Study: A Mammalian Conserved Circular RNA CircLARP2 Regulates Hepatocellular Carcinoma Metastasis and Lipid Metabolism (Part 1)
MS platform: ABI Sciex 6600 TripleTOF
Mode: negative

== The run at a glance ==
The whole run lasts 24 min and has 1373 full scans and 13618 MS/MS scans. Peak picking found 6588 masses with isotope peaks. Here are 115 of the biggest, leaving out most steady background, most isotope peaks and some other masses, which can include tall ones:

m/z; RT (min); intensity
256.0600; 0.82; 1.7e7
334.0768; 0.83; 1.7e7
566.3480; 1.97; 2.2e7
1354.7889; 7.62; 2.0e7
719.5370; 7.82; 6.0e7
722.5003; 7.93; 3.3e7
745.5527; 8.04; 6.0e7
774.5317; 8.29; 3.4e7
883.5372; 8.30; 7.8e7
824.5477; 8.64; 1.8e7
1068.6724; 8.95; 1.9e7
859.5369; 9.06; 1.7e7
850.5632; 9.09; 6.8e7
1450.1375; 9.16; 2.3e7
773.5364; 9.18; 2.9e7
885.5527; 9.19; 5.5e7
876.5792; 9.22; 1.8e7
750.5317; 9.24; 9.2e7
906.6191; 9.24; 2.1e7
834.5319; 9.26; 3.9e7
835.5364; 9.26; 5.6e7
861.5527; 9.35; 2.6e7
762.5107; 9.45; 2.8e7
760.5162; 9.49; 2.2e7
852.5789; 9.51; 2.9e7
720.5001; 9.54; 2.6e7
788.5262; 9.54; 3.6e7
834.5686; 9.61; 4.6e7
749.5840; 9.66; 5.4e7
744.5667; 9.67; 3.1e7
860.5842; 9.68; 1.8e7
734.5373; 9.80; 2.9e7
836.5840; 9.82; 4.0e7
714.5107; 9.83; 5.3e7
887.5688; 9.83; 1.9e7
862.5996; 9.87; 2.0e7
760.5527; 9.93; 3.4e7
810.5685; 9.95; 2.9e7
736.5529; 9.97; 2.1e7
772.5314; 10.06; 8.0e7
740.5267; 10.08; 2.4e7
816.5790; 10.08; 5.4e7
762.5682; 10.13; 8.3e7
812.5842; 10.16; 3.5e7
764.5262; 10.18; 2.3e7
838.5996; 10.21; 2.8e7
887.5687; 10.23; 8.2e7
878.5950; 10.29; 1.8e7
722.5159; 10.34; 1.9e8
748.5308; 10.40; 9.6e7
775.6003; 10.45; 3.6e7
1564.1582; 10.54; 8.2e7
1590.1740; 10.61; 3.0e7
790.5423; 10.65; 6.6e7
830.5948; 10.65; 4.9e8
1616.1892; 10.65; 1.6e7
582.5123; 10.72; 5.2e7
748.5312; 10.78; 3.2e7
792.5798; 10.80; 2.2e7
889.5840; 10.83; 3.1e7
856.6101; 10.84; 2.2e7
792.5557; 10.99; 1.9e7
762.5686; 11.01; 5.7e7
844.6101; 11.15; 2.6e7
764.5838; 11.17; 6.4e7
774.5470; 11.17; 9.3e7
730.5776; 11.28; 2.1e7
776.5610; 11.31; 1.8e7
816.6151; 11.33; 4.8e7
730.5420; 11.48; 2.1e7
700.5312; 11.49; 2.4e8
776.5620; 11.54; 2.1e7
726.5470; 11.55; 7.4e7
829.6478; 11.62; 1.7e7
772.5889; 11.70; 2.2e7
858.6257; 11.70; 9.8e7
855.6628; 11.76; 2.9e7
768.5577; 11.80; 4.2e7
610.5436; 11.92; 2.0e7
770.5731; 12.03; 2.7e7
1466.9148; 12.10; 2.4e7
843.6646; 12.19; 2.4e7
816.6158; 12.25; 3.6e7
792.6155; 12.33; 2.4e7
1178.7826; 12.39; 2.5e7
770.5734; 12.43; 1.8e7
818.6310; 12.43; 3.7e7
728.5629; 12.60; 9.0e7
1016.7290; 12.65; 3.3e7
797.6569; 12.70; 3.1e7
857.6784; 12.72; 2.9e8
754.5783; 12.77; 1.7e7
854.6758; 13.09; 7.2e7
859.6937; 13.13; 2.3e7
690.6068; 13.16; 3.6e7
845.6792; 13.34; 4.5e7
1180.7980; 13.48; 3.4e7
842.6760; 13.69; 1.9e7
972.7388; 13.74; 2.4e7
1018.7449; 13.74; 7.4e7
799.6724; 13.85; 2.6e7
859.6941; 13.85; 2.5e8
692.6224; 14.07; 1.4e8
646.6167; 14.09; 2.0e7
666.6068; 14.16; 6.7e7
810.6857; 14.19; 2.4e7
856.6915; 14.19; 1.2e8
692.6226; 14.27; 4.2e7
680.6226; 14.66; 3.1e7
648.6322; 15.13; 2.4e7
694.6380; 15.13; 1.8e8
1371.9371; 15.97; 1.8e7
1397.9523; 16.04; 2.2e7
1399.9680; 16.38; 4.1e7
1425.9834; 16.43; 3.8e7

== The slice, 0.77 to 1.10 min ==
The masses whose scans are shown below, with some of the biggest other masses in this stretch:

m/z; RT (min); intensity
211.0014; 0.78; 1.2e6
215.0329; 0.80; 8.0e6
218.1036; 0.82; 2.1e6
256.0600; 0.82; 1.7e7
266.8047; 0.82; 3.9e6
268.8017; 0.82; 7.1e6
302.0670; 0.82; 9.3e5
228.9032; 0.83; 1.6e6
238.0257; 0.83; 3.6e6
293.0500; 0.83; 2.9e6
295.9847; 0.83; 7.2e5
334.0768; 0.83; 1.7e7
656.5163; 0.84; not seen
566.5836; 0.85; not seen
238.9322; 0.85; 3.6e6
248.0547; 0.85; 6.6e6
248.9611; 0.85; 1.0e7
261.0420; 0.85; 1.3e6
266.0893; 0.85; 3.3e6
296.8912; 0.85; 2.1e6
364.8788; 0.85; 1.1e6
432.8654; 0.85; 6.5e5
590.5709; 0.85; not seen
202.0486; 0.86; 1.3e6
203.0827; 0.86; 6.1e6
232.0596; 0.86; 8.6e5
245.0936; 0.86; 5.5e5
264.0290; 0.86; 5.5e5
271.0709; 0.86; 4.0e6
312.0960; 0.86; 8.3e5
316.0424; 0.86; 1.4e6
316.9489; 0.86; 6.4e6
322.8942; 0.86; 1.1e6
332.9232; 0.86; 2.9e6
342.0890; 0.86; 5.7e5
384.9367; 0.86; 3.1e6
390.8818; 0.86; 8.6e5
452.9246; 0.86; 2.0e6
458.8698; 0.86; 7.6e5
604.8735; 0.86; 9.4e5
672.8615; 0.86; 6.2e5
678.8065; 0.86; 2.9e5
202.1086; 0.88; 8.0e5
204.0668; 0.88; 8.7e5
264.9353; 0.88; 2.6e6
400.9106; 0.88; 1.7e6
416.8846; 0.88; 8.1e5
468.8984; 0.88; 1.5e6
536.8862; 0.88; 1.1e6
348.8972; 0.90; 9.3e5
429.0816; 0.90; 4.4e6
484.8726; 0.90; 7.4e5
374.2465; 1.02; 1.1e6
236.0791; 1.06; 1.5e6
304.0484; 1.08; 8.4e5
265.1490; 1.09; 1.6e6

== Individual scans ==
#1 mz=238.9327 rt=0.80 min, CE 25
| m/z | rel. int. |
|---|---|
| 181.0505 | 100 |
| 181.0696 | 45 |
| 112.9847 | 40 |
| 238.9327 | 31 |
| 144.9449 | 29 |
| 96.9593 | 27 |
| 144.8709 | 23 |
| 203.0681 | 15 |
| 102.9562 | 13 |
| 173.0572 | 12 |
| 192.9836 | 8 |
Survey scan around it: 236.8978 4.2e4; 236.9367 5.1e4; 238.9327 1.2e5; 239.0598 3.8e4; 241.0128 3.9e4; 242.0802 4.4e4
Likely inorganic or metal-containing ion. Estimated probability 0.80.

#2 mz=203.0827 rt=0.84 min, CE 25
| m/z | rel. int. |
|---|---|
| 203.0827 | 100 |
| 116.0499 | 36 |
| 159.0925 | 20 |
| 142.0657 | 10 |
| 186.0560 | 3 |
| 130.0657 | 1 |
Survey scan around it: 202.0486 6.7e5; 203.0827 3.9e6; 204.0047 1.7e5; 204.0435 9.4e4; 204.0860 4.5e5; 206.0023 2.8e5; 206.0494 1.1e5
The ion is C11H11N2O2-.

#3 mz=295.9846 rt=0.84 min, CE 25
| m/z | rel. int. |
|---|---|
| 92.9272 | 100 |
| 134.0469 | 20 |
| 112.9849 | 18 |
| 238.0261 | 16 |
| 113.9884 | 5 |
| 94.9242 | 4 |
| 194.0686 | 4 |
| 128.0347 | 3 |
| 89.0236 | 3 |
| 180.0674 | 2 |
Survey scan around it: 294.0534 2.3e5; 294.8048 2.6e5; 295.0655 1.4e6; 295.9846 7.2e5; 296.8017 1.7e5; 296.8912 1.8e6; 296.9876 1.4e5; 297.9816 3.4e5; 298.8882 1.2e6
Likely inorganic or metal-containing ion. Estimated probability 0.80.

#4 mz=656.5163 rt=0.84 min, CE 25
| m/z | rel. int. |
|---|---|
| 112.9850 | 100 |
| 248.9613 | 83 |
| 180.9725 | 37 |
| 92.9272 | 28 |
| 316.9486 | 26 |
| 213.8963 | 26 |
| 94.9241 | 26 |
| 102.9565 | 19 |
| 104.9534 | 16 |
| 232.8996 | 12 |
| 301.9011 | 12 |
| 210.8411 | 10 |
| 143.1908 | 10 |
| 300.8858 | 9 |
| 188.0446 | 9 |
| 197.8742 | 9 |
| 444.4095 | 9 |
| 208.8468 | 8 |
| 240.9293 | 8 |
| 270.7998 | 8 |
Likely inorganic or metal-containing ion. Estimated probability 0.65.

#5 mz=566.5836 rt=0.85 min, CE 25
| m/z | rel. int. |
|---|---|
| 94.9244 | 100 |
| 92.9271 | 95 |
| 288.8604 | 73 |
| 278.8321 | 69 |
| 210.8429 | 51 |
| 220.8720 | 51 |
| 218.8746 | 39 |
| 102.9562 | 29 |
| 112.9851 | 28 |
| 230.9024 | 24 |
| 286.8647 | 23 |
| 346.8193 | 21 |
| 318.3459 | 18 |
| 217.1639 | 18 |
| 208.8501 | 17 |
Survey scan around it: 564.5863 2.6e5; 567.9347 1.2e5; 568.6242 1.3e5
Likely inorganic or metal-containing ion. Estimated probability 0.80.

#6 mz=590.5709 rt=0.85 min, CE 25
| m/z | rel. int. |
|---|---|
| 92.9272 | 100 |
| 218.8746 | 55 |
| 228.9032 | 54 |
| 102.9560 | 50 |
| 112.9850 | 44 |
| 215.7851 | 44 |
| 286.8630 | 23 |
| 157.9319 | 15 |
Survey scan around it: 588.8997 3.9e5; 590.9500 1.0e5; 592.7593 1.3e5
Likely inorganic or metal-containing ion. Estimated probability 0.65.

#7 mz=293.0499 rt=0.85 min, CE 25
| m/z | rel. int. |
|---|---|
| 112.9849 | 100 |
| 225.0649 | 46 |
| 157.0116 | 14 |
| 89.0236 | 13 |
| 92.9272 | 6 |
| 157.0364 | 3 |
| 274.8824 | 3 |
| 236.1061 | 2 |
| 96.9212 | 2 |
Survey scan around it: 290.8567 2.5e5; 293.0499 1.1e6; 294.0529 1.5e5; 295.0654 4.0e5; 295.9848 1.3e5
Likely inorganic or metal-containing ion. A better scan would help confirm this. Estimated probability 0.78.

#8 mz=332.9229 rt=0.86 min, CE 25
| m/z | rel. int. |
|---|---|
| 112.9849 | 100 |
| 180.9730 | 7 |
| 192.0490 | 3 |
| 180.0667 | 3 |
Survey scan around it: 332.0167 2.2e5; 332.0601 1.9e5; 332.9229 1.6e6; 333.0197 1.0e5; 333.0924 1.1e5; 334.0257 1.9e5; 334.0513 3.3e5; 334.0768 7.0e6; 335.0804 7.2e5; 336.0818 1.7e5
Likely inorganic or metal-containing ion. Estimated probability 0.80.

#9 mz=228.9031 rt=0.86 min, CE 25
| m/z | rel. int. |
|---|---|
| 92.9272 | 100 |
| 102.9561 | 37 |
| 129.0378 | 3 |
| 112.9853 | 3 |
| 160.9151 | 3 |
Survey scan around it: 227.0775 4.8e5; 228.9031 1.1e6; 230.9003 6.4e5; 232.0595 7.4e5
Likely inorganic or metal-containing ion. Estimated probability 0.80.

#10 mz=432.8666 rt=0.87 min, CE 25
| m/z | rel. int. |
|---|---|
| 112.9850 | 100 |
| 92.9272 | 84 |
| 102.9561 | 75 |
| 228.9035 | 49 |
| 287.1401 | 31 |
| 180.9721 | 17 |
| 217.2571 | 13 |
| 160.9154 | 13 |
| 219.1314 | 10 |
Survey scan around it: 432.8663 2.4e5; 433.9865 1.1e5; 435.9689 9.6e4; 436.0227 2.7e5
Likely inorganic or metal-containing ion. Estimated probability 0.80.

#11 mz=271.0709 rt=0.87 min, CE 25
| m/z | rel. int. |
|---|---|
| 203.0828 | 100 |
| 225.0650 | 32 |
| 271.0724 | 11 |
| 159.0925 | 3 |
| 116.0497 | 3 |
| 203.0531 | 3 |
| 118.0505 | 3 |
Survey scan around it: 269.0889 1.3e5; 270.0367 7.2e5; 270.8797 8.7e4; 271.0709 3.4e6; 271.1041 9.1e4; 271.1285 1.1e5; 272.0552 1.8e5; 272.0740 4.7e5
The ion is C12H12N2NaO4-. Estimated probability 0.96. Likely class: Indoles and derivatives. This ion alone may not settle the call.
Peaks: m/z 203.0828 C11H11N2O2- (CHNaO2 lost); m/z 225.0650 C11H10N2NaO2- (CH2O2 lost); m/z 271.0724 C12H12N2NaO4- (precursor)

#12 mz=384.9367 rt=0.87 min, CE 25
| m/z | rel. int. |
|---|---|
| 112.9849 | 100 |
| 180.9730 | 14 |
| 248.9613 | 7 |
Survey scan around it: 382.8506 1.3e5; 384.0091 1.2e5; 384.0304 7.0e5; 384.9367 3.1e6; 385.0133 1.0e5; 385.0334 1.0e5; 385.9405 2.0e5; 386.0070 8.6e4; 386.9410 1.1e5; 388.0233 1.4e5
Probably not a sample metabolite as such: salt cluster ion, C6O6F9Na2-. Estimated probability 0.96.

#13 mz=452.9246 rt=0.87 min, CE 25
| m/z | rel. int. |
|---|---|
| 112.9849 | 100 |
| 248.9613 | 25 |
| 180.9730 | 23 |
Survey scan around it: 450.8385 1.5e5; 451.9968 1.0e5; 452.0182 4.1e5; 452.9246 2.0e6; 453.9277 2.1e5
Likely inorganic or metal-containing ion. Estimated probability 0.80.

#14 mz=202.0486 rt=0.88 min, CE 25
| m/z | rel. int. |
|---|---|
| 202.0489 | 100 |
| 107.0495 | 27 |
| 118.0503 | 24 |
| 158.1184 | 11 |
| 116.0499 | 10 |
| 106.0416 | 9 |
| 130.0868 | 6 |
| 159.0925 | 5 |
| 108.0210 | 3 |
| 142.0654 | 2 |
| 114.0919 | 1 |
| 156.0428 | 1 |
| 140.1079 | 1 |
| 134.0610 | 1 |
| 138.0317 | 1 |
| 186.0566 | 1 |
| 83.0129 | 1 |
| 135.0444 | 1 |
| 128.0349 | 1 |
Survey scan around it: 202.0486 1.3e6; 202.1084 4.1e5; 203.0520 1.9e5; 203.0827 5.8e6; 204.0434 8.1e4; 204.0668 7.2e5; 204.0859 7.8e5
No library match. No confident formula.

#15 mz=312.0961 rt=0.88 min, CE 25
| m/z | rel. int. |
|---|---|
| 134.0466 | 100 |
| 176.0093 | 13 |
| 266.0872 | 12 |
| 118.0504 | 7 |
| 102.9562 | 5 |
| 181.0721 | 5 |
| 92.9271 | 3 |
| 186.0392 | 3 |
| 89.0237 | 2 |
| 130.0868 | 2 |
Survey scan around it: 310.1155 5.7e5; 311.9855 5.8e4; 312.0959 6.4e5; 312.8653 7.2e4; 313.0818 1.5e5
The ion is C11H14N5O6-. Estimated probability 1.00. Likely class: Purine nucleosides.

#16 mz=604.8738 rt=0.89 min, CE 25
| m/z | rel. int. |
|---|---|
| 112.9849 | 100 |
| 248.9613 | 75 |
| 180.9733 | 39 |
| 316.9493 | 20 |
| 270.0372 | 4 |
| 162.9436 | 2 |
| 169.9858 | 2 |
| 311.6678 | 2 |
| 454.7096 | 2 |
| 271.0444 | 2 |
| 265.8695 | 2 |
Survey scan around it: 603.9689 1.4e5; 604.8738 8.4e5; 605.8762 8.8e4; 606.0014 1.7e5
Likely inorganic or metal-containing ion. Estimated probability 0.80.

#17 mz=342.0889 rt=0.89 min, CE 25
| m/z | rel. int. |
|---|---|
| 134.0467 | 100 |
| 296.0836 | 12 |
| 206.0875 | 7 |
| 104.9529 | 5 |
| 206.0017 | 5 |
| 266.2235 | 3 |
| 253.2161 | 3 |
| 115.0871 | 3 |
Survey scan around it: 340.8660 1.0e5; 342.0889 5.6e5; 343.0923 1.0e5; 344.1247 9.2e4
The ion is C12H16N5O5S-. Estimated probability 0.98.
Peaks: m/z 296.0836 C11H14N5O3S- (CH2O2 lost)

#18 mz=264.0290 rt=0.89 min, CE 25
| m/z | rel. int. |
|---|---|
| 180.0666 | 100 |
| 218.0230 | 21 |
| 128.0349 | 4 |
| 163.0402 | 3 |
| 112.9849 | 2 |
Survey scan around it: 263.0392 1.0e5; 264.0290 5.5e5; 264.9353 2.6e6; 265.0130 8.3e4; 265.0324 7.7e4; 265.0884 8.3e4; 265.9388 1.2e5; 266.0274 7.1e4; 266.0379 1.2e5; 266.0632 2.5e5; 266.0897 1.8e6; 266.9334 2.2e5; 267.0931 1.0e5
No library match. Tentative formulas, best first: C9H11ClNO6- 0.44. Precursor loses CH2O2 to 218.0230.

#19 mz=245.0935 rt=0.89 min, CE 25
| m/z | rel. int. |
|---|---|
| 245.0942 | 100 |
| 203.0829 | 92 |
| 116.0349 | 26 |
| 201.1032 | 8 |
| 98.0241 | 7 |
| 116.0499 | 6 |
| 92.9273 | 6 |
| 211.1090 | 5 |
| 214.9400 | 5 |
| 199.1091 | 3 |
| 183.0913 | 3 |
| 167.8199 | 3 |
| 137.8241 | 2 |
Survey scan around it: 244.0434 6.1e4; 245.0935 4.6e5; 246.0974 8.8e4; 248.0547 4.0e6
[M-H]- of C13H14N2O3, probably N-Acetyltryptophan, CC(=O)NC(Cc1c[nH]c2ccccc12)C(=O)O. Estimated probability 0.72. Likely class: Carboxylic acids and derivatives.
Peaks: m/z 98.0241 C4H4NO2-; m/z 116.0349 C4H6NO3- (piece *C(NC(C)=O)C(=O)O); m/z 201.1032 C12H13N2O- (CO2 lost); m/z 203.0829 C11H11N2O2- (C2H2O lost); m/z 245.0942 C13H13N2O3- (precursor)
Ranked candidates for C13H14N2O3 [M-H]-: N-Acetyltryptophan, CC(=O)NC(Cc1c[nH]c2ccccc12)C(=O)O: 0.72; none of these: 0.28

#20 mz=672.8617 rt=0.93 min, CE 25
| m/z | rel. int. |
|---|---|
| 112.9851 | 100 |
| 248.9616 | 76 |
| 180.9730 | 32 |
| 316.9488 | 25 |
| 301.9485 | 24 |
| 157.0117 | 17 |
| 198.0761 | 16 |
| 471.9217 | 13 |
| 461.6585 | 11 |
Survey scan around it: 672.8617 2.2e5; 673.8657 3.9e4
Likely inorganic or metal-containing ion. Estimated probability 0.80.

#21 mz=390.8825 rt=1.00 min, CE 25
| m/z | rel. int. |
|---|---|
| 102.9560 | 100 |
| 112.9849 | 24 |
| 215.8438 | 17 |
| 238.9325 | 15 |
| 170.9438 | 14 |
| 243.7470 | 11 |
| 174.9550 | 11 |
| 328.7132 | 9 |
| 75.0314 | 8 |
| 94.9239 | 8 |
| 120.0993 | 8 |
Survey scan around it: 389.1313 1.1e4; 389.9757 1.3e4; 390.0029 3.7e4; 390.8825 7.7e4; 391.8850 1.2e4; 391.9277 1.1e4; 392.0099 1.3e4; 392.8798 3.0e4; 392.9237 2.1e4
Likely inorganic or metal-containing ion. Estimated probability 0.65.

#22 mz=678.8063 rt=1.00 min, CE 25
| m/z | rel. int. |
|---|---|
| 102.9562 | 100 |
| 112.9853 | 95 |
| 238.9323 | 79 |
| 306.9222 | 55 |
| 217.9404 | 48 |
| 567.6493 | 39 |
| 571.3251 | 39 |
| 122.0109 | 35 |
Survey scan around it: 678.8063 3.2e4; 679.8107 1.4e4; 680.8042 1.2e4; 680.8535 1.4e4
Likely inorganic or metal-containing ion. Estimated probability 0.65.

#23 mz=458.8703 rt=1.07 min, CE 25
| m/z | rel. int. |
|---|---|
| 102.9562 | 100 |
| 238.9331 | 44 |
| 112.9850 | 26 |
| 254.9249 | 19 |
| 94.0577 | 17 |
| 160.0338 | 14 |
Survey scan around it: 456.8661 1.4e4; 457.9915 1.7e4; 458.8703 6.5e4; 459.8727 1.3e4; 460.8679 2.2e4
Likely inorganic or metal-containing ion. Estimated probability 0.80.

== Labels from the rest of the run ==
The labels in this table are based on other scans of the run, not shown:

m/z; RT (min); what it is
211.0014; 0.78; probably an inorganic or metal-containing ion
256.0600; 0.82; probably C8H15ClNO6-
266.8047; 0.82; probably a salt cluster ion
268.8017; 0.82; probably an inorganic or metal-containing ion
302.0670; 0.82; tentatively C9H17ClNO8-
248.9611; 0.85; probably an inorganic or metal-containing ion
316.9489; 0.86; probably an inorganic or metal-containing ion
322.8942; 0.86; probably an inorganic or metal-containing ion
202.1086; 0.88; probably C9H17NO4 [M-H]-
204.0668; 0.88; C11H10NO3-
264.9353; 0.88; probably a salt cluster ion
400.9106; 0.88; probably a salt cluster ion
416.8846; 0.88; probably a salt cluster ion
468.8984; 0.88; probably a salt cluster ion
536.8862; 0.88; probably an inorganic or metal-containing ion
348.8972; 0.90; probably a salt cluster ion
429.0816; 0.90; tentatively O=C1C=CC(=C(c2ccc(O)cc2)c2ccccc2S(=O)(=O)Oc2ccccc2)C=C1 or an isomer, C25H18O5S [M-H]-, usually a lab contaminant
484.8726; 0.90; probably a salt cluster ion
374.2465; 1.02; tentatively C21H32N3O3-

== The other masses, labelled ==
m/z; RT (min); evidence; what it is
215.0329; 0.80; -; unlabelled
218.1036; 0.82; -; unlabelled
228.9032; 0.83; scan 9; probably an inorganic or metal-containing ion
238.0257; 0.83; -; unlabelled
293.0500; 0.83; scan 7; probably an inorganic or metal-containing ion
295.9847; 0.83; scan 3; probably an inorganic or metal-containing ion
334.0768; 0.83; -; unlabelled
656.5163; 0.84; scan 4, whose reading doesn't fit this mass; unlabelled
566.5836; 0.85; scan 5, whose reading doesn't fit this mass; unlabelled
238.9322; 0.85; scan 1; probably an inorganic or metal-containing ion
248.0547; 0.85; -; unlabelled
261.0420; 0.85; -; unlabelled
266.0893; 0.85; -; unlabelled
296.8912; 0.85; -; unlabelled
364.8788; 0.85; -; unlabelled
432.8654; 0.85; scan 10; probably an inorganic or metal-containing ion
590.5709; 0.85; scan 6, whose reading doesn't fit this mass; unlabelled
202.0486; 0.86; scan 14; unlabelled
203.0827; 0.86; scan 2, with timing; C11H11N2O2-, probably an in-source fragment of the molecule that gives 271.0709 (C12H12N2NaO4-)
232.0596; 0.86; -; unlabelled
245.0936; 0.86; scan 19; likely N-Acetyltryptophan, C13H14N2O3 [M-H]-
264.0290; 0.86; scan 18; unlabelled
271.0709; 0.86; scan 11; probably C12H12N2NaO4-
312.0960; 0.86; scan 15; C11H14N5O6-
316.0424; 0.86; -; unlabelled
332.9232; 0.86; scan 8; probably an inorganic or metal-containing ion
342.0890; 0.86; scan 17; C12H16N5O5S-
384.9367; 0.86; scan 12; probably a salt cluster ion
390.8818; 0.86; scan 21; probably an inorganic or metal-containing ion
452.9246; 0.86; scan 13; probably an inorganic or metal-containing ion
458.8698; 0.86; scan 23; probably an inorganic or metal-containing ion
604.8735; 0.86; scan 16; probably an inorganic or metal-containing ion
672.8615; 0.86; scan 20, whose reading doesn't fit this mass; unlabelled
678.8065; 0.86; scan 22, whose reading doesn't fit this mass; unlabelled
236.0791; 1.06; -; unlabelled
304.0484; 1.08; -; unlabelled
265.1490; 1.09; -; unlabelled